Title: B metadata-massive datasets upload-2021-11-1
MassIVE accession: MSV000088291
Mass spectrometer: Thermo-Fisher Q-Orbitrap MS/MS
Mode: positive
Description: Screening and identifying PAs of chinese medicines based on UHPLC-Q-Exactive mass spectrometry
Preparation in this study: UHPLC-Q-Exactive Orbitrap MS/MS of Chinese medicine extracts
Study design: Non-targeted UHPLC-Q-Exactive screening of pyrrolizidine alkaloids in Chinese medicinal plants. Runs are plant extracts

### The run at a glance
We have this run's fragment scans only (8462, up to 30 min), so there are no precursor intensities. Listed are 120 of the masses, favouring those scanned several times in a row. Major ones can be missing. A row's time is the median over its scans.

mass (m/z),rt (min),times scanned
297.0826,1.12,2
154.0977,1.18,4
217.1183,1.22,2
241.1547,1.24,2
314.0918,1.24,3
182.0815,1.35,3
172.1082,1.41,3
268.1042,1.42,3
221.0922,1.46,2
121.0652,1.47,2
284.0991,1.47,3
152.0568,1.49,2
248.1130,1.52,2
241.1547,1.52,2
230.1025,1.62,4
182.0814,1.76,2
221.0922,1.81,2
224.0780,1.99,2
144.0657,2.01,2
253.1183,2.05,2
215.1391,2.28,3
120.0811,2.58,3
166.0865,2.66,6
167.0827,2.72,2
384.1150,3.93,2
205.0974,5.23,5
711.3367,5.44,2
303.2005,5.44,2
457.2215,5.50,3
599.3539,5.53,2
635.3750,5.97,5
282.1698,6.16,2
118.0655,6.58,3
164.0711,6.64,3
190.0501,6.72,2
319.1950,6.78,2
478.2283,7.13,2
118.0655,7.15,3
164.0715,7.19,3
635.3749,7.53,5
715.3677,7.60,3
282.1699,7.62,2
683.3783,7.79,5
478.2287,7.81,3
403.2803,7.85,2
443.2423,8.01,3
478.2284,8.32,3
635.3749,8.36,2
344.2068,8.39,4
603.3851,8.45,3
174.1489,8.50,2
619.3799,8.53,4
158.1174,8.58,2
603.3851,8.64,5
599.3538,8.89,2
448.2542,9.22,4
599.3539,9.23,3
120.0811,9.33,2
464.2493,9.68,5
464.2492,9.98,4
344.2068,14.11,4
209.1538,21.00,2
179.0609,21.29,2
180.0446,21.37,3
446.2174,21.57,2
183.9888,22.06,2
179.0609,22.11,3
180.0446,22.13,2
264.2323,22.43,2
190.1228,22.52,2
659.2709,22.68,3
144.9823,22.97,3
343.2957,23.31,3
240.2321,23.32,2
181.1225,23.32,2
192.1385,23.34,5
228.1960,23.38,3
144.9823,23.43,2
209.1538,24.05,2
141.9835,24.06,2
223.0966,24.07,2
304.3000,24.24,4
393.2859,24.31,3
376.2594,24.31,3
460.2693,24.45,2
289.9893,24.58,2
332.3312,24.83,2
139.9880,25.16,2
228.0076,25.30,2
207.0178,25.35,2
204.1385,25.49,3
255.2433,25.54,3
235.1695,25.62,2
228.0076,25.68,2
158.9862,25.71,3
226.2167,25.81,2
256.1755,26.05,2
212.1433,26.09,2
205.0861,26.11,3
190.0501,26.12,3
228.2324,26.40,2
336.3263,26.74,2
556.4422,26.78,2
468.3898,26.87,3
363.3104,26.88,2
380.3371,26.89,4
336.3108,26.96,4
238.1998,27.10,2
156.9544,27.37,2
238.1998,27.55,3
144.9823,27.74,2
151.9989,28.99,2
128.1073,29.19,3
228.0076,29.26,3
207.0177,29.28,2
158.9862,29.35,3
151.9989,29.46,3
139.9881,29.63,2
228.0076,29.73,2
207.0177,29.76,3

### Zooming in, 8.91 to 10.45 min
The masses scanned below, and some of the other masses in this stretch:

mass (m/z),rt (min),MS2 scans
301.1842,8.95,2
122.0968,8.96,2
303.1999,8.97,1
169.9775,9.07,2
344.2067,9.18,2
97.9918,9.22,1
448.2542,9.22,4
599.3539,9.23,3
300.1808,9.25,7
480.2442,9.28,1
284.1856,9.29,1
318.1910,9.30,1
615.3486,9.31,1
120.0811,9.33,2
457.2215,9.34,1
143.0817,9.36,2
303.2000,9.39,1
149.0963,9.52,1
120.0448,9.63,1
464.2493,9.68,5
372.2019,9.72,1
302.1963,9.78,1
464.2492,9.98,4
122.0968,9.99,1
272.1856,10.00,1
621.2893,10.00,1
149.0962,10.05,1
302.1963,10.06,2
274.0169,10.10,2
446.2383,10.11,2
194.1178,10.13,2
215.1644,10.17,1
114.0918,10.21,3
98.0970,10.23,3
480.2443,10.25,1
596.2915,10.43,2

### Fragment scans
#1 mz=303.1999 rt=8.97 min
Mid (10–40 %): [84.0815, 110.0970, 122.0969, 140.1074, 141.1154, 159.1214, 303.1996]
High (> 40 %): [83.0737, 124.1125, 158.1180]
Unknown.

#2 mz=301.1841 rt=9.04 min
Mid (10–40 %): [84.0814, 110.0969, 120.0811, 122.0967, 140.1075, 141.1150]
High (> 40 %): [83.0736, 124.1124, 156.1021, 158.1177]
Ion formula C15H26NO5+; adduct and structure open. What was isolated is the M+1 isotope of that ion.

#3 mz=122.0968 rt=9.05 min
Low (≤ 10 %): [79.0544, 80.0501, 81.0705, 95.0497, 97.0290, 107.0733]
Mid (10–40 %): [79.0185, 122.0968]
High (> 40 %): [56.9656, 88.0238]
Ion formula C8H12N+; adduct and structure open. This scan alone may not settle the call. Some main peaks are unassigned, so the spectrum may be mixed.

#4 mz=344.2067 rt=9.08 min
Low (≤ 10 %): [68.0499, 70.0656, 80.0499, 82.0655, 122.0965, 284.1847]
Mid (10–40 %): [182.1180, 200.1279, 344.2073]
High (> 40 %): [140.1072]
Ion C17H30NO6+, likely [M+H]+ of C17H29NO6; structure open. Class: Pyrrolizidines.
Assigned peaks: 70.0656 = C4H8N+; 80.0499 = C5H6N+; 122.0965 = C8H12N+; 140.1072 = C8H14NO+; 182.1180 = C10H16NO2+; 200.1279 = C10H18NO3+; 344.2073 = C17H30NO6+ precursor
Chance of each structure for C17H29NO6 [M+H]+: CC(=O)OC1CCN2CCC(COC(=O)C(O)(C(C)C)C(C)O)C12 (in silico) 0.12; other 0.88

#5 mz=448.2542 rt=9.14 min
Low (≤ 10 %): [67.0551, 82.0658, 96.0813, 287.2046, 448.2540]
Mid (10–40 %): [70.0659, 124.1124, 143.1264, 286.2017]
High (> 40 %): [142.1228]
Best ion formula, uncertain: C21H38NO9+. This spectrum alone may not be enough to confirm it.
Assigned peaks: 67.0551 = C5H7+; 286.2017 = C15H28NO4+; 448.2540 = C21H38NO9+ precursor

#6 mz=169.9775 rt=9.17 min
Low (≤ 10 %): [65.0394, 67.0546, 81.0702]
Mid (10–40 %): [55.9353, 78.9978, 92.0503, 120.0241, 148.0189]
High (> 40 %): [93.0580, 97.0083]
Unassigned.

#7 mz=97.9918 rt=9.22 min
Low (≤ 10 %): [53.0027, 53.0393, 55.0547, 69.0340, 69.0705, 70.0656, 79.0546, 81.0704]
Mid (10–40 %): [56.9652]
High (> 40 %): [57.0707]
Unknown.

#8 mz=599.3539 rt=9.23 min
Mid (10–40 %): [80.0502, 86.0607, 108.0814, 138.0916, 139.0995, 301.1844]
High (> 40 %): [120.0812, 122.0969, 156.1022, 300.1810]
Tentatively Rinderine, CC(C)C(O)(C(=O)OCC1=CCN2CCC(O)C12)C(C)O or a related isomer (C15H25NO5, [2M+H]+). Another ion of the same compound would help confirm this.
Assigned peaks: 80.0502 = C5H6N+; 86.0607 = C4H8NO+; 108.0814 = C7H10N+; 120.0812 = C8H10N+; 122.0969 = C8H12N+; 138.0916 = C8H12NO+; 156.1022 = C8H14NO2+; 300.1810 = C15H26NO5+

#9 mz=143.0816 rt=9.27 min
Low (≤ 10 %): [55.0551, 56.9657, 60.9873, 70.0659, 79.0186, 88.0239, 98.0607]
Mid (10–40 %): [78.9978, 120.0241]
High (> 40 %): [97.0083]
Best ion formula, uncertain: C6H11N2O2+. Some main peaks are unassigned, so the spectrum may be mixed.

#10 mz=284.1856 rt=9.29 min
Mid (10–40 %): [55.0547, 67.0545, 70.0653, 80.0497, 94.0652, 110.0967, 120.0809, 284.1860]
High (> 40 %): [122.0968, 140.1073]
Ion formula C15H26NO4+; adduct and structure open. Class: Pyrrolizines.
Assigned peaks: 55.0547 = C4H7+; 67.0545 = C5H7+; 70.0653 = C4H8N+; 80.0497 = C5H6N+; 94.0652 = C6H8N+; 110.0967 = C7H12N+; 120.0809 = C8H10N+; 122.0968 = C8H12N+; 140.1073 = C8H14NO+; 284.1860 = C15H26NO4+ precursor

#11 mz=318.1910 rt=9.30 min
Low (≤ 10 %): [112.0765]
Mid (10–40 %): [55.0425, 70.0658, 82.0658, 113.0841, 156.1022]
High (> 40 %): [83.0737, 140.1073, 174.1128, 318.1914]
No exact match. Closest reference: Trachelanthine, CC(C)C(O)(C(=O)OCC1CC[N+]2([O-])CCCC12)C(C)O ([M+H]+ 302.1962), shifted by +15.9949 (+O). So [M+H]+ of C15H27NO6. The formula is firmer than the structure.
Assigned peaks: 70.0658 = C4H8N+; 82.0658 = C5H8N+; 112.0765 = C6H10NO+; 140.1073 = C8H14NO+; 156.1022 = C8H14NO2+; 174.1128 = C8H16NO3+; 318.1914 = C15H28NO6+ precursor

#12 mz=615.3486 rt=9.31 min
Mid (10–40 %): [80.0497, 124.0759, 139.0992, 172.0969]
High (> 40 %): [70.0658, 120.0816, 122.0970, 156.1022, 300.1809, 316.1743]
By mass alone: 172.0969 C8H14NO3+, 156.1022 C8H14NO2+, 124.0759 C7H10NO+, 122.0970 C8H12N+, 80.0497 C5H6N+.

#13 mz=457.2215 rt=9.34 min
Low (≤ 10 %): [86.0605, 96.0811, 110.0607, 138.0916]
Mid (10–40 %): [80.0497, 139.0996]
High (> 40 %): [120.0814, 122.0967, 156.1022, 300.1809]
By mass alone: 156.1022 C8H14NO2+, 138.0916 C8H12NO+, 122.0967 C8H12N+, 120.0814 C8H10N+, 110.0607 C6H8NO+, 96.0811 C6H10N+, 86.0605 C4H8NO+, 80.0497 C5H6N+. Possible markers: 120.0814 (phenylalanine immonium). Formula candidates: C18H37N2O9S+, score 0.08.

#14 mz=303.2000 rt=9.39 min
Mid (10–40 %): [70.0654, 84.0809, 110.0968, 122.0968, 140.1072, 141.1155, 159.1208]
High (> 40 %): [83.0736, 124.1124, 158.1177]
By mass alone: 84.0809 C5H10N+, 70.0654 C4H8N+. Possible markers: 84.0809 (lysine or pipecolate immonium).

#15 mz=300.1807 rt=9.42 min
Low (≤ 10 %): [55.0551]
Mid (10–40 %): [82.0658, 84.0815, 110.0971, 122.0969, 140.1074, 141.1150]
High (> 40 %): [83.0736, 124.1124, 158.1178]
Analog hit: (4-oxido-2,3,5,6,7,8-hexahydro-1H-pyrrolizin-4-ium-1-yl)methyl 2,3-dihydroxy-3-methylpentanoate | CCC(C)(O)C(O)C(=O)OCC1CC[N+]2([O-])CCCC12 | [M+H]+ | delta +12.0000 | +C. Formula C15H25NO5, [M+H]+. The scaffold is a hypothesis.
Assigned peaks: 55.0551 = C4H7+; 82.0658 = C5H8N+; 84.0815 = C5H10N+; 110.0971 = C7H12N+; 122.0969 = C8H12N+; 124.1124 = C8H14N+; 140.1074 = C8H14NO+; 158.1178 = C8H16NO2+

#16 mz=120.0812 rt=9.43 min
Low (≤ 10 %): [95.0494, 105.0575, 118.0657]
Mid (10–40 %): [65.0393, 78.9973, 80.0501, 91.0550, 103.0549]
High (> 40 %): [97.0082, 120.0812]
Best ion formula, uncertain: C8H10N+. May be an in-source fragment.

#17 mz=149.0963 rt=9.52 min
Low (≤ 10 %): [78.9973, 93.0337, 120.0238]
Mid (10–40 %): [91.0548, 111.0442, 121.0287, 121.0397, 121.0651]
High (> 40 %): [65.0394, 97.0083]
Ion formula C10H13O+; adduct and structure open.
Assigned peaks: 65.0394 = C5H5+ (loss of C5H8O); 91.0548 = C7H7+ (loss of C3H6O); 93.0337 = C6H5O+ (loss of C4H8); 121.0651 = C8H9O+ (loss of C2H4)

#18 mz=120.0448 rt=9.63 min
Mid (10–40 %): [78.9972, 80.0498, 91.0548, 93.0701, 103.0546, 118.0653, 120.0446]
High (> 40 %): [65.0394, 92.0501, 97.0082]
Ion formula C7H6NO+; adduct and structure open.

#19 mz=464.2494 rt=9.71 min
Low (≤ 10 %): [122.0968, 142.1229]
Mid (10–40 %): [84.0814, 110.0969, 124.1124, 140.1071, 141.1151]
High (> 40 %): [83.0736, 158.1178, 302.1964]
Ion C21H38NO10+, likely [M+H]+ of C21H37NO10; structure open.
Assigned peaks: 84.0814 = C5H10N+; 110.0969 = C7H12N+; 122.0968 = C8H12N+; 124.1124 = C8H14N+; 140.1071 = C8H14NO+; 142.1229 = C8H16NO+; 158.1178 = C8H16NO2+; 302.1964 = C15H28NO5+

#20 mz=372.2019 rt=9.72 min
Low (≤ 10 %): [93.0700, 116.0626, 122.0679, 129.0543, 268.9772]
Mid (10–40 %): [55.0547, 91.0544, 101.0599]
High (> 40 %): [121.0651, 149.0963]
Formula candidates: C18H30NO7+, score 0.88. If C18H30NO7+: peaks explained: 149.0963 C10H13O+, 129.0543 C6H9O3+, 121.0651 C8H9O+, 101.0599 C5H9O2+, 93.0700 C7H9+, 91.0544 C7H7+, 55.0547 C4H7+.

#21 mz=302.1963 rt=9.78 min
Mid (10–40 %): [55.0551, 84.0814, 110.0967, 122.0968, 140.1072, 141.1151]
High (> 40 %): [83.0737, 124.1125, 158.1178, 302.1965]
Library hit: Trachelanthine; C15H27NO5; [M+H]+; CC(C)C(O)(C(=O)OCC1CC[N+]2([O-])CCCC12)C(C)O. Regioisomers cannot be ruled out by MS2. Belongs to Organoheterocyclic compounds / Pyrrolizidines.
Assigned peaks: 55.0551 = C4H7+; 84.0814 = C5H10N+; 110.0967 = C7H12N+; 122.0968 = C8H12N+; 124.1125 = C8H14N+; 140.1072 = C8H14NO+ (*CC1CC[N+]2([O-])CCCC12); 158.1178 = C8H16NO2+ (*OCC1CC[N+]2([O-])CCCC12); 302.1965 = C15H28NO5+ precursor

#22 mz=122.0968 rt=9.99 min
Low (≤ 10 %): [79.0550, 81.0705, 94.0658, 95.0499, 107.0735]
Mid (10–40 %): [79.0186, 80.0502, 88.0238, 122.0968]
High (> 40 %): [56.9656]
Ion formula C8H12N+; adduct and structure open. May be an in-source fragment. Some main peaks are unassigned, so the spectrum may be mixed.

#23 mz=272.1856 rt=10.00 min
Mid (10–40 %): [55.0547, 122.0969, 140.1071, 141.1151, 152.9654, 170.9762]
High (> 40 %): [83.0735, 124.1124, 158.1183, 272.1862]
Ion C14H26NO4+, likely [M+H]+ of C14H25NO4; structure open. Class: Pyrrolizidines.
Assigned peaks: 55.0547 = C4H7+; 122.0969 = C8H12N+; 124.1124 = C8H14N+; 140.1071 = C8H14NO+; 158.1183 = C8H16NO2+; 272.1862 = C14H26NO4+ precursor
Chance of each structure for C14H25NO4 [M+H]+: CC(C)CC(O)C(=O)OCC1CC[N+]2([O-])CCCC12 (in silico) 0.08; CCC(C)C(O)C(=O)OCC1CC[N+]2([O-])CCCC12 (in silico) 0.04; other 0.88

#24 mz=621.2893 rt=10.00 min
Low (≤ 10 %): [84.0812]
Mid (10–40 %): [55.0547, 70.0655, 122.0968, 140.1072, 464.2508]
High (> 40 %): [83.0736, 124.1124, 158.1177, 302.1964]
By mass alone: 158.1177 C8H16NO2+, 140.1072 C8H14NO+, 124.1124 C8H14N+, 122.0968 C8H12N+, 84.0812 C5H10N+, 70.0655 C4H8N+, 55.0547 C4H7+.

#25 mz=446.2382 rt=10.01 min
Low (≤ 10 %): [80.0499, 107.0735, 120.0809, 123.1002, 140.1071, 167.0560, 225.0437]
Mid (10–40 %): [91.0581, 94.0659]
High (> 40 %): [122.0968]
Ion C21H36NO9+, likely [M+H]+ of C21H35NO9; structure open.
Assigned peaks: 80.0499 = C5H6N+; 94.0659 = C6H8N+; 120.0809 = C8H10N+; 122.0968 = C8H12N+; 140.1071 = C8H14NO+

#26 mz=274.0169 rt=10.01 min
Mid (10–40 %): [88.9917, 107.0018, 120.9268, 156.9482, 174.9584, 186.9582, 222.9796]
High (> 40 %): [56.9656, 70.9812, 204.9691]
Likely inorganic or metal-containing ion.

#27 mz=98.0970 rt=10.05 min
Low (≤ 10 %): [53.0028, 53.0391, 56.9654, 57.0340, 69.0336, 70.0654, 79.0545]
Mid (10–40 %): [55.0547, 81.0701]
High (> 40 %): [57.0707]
Ion formula C6H12N+; adduct and structure open.
Assigned peaks: 55.0547 = C4H7+ (loss of C2H5N); 57.0707 = C4H9+ (loss of C2H3N); 81.0701 = C6H9+ (loss of NH3)

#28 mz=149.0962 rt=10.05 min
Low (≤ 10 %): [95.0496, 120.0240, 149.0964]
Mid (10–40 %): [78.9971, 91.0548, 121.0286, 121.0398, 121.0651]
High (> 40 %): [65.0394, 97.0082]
Ion formula C10H13O+; adduct and structure open.
Assigned peaks: 65.0394 = C5H5+ (loss of C5H8O); 91.0548 = C7H7+ (loss of C3H6O); 95.0496 = C6H7O+ (loss of C4H6); 121.0651 = C8H9O+ (loss of C2H4); 149.0964 = C10H13O+ precursor

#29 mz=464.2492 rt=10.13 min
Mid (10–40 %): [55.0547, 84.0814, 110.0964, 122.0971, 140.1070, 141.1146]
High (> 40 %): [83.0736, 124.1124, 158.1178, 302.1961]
Ion C21H38NO10+, likely [M+H]+ of C21H37NO10; structure open.
Assigned peaks: 55.0547 = C4H7+; 84.0814 = C5H10N+; 110.0964 = C7H12N+; 122.0971 = C8H12N+; 124.1124 = C8H14N+; 140.1070 = C8H14NO+; 158.1178 = C8H16NO2+; 302.1961 = C15H28NO5+

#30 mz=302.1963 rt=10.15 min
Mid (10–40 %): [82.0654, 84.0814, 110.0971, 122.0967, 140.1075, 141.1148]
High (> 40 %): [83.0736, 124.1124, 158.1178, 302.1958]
[M+H]+, C15H27NO5, CC(C)C(O)(C(=O)OCC1CC[N+]2([O-])CCCC12)C(C)O, Trachelanthine [level 2] Regioisomers cannot be ruled out by MS2. Compound class: Organoheterocyclic compounds / Pyrrolizidines.
Assigned peaks: 82.0654 = C5H8N+; 84.0814 = C5H10N+; 110.0971 = C7H12N+; 122.0967 = C8H12N+; 124.1124 = C8H14N+; 140.1075 = C8H14NO+ (*CC1CC[N+]2([O-])CCCC12); 158.1178 = C8H16NO2+ (*OCC1CC[N+]2([O-])CCCC12); 302.1958 = C15H28NO5+ precursor

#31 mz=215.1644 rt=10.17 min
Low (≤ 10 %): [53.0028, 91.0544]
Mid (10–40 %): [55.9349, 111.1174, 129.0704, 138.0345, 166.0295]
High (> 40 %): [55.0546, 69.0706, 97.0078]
Ion formula C12H23O3+; adduct and structure open.
Assigned peaks: 53.0028 = C3HO+; 55.0546 = C4H7+; 69.0706 = C5H9+; 91.0544 = C7H7+; 111.1174 = C8H15+

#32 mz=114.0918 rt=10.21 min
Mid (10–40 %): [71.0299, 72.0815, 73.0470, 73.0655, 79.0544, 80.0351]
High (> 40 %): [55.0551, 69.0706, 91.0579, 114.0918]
Ion formula C6H12NO+; adduct and structure open.
Assigned peaks: 55.0551 = C4H7+ (loss of C2H5NO); 69.0706 = C5H9+ (loss of CH3NO); 72.0815 = C4H10N+ (loss of C2H2O); 73.0655 = C4H9O+ (loss of C2H3N); 79.0544 = C6H7+ (loss of H2O + NH3); 114.0918 = C6H12NO+ precursor

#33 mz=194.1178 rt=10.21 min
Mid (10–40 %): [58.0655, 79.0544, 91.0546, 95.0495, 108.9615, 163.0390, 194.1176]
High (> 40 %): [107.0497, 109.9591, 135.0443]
Ion C11H16NO2+, likely [M+H]+ of C11H15NO2; structure open.
Assigned peaks: 58.0655 = C3H8N+; 79.0544 = C6H7+; 91.0546 = C7H7+; 95.0495 = C6H7O+ (loss of C5H9NO); 107.0497 = C7H7O+ (loss of C4H9NO); 135.0443 = C8H7O2+ (loss of C3H9N); 194.1176 = C11H16NO2+ precursor

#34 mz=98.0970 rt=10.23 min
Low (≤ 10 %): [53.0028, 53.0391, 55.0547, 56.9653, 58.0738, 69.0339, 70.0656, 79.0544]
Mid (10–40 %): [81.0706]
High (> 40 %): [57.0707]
Ion formula C6H12N+; adduct and structure open.
Assigned peaks: 55.0547 = C4H7+ (loss of C2H5N); 57.0707 = C4H9+ (loss of C2H3N); 70.0656 = C4H8N+ (loss of C2H4); 81.0706 = C6H9+ (loss of NH3)

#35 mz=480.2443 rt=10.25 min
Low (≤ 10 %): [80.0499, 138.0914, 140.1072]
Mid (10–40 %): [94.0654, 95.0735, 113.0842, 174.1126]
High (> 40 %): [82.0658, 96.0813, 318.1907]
Ion C21H38NO11+, likely [M+H]+ of C21H37NO11; structure open.
Assigned peaks: 80.0499 = C5H6N+; 82.0658 = C5H8N+; 94.0654 = C6H8N+; 96.0813 = C6H10N+; 138.0914 = C8H12NO+; 140.1072 = C8H14NO+; 174.1126 = C8H16NO3+

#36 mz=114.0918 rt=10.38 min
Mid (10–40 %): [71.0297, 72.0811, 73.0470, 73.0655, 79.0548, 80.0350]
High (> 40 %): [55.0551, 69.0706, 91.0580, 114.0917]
Ion formula C6H12NO+; adduct and structure open.
Assigned peaks: 55.0551 = C4H7+ (loss of C2H5NO); 69.0706 = C5H9+ (loss of CH3NO); 72.0811 = C4H10N+ (loss of C2H2O); 73.0655 = C4H9O+ (loss of C2H3N); 79.0548 = C6H7+ (loss of H2O + NH3); 114.0917 = C6H12NO+ precursor

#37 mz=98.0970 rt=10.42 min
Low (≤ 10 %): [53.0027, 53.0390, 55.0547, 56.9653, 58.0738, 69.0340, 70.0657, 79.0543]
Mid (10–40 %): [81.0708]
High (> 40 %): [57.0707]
Ion formula C6H12N+; adduct and structure open.
Assigned peaks: 55.0547 = C4H7+ (loss of C2H5N); 57.0707 = C4H9+ (loss of C2H3N); 70.0657 = C4H8N+ (loss of C2H4); 81.0708 = C6H9+ (loss of NH3)

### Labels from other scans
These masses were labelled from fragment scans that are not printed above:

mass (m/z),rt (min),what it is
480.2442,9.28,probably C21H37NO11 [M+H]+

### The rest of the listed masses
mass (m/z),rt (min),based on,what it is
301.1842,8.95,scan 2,perhaps an isotope peak of C15H26NO5+
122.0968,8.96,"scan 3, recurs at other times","probably C8H12N+ (the spectrum may be mixed) (perhaps background, or a peak's tail)"
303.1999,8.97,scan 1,no label
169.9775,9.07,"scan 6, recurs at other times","no label (perhaps background, or a peak's tail)"
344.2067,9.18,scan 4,probably C17H29NO6 [M+H]+
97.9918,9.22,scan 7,no label
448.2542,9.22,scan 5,tentatively C21H38NO9+
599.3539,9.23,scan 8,"tentatively Rinderine or an isomer, C15H25NO5 [2M+H]+"
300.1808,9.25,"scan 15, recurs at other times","probably C15H25NO5 [M+H]+ (perhaps background, or a peak's tail)"
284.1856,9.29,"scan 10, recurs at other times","C15H26NO4+ (perhaps background, or a peak's tail)"
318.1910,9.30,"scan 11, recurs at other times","probably C15H27NO6 [M+H]+ (perhaps background, or a peak's tail)"
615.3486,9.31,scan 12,no label
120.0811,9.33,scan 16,tentatively C8H10N+
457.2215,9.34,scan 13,no label
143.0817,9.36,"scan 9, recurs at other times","tentatively C6H11N2O2+ (the spectrum may be mixed) (perhaps background, or a peak's tail)"
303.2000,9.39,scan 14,no label
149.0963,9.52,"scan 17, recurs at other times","C10H13O+ (perhaps background, or a peak's tail)"
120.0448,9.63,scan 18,probably C7H6NO+
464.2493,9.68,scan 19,probably C21H37NO10 [M+H]+
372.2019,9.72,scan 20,no label
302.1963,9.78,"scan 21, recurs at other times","putatively Trachelanthine, C15H27NO5 [M+H]+ (perhaps background, or a peak's tail)"
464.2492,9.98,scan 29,probably C21H37NO10 [M+H]+
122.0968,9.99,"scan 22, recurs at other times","probably C8H12N+ (the spectrum may be mixed) (perhaps background, or a peak's tail)"
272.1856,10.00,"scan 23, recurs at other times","probably C14H25NO4 [M+H]+ (perhaps background, or a peak's tail)"
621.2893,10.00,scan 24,no label
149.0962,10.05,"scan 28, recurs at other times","C10H13O+ (perhaps background, or a peak's tail)"
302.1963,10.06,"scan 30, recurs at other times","putatively Trachelanthine, C15H27NO5 [M+H]+ (perhaps background, or a peak's tail)"
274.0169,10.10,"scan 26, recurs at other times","probably an inorganic or metal-containing ion (perhaps background, or a peak's tail)"
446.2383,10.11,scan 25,probably C21H35NO9 [M+H]+
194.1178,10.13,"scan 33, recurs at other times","probably C11H15NO2 [M+H]+ (perhaps background, or a peak's tail)"
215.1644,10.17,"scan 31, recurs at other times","C12H23O3+ (perhaps background, or a peak's tail)"
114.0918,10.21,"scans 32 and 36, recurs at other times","C6H12NO+ (perhaps background, or a peak's tail)"
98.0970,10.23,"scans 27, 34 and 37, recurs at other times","C6H12N+ (perhaps background, or a peak's tail)"
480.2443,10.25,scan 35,probably C21H37NO11 [M+H]+
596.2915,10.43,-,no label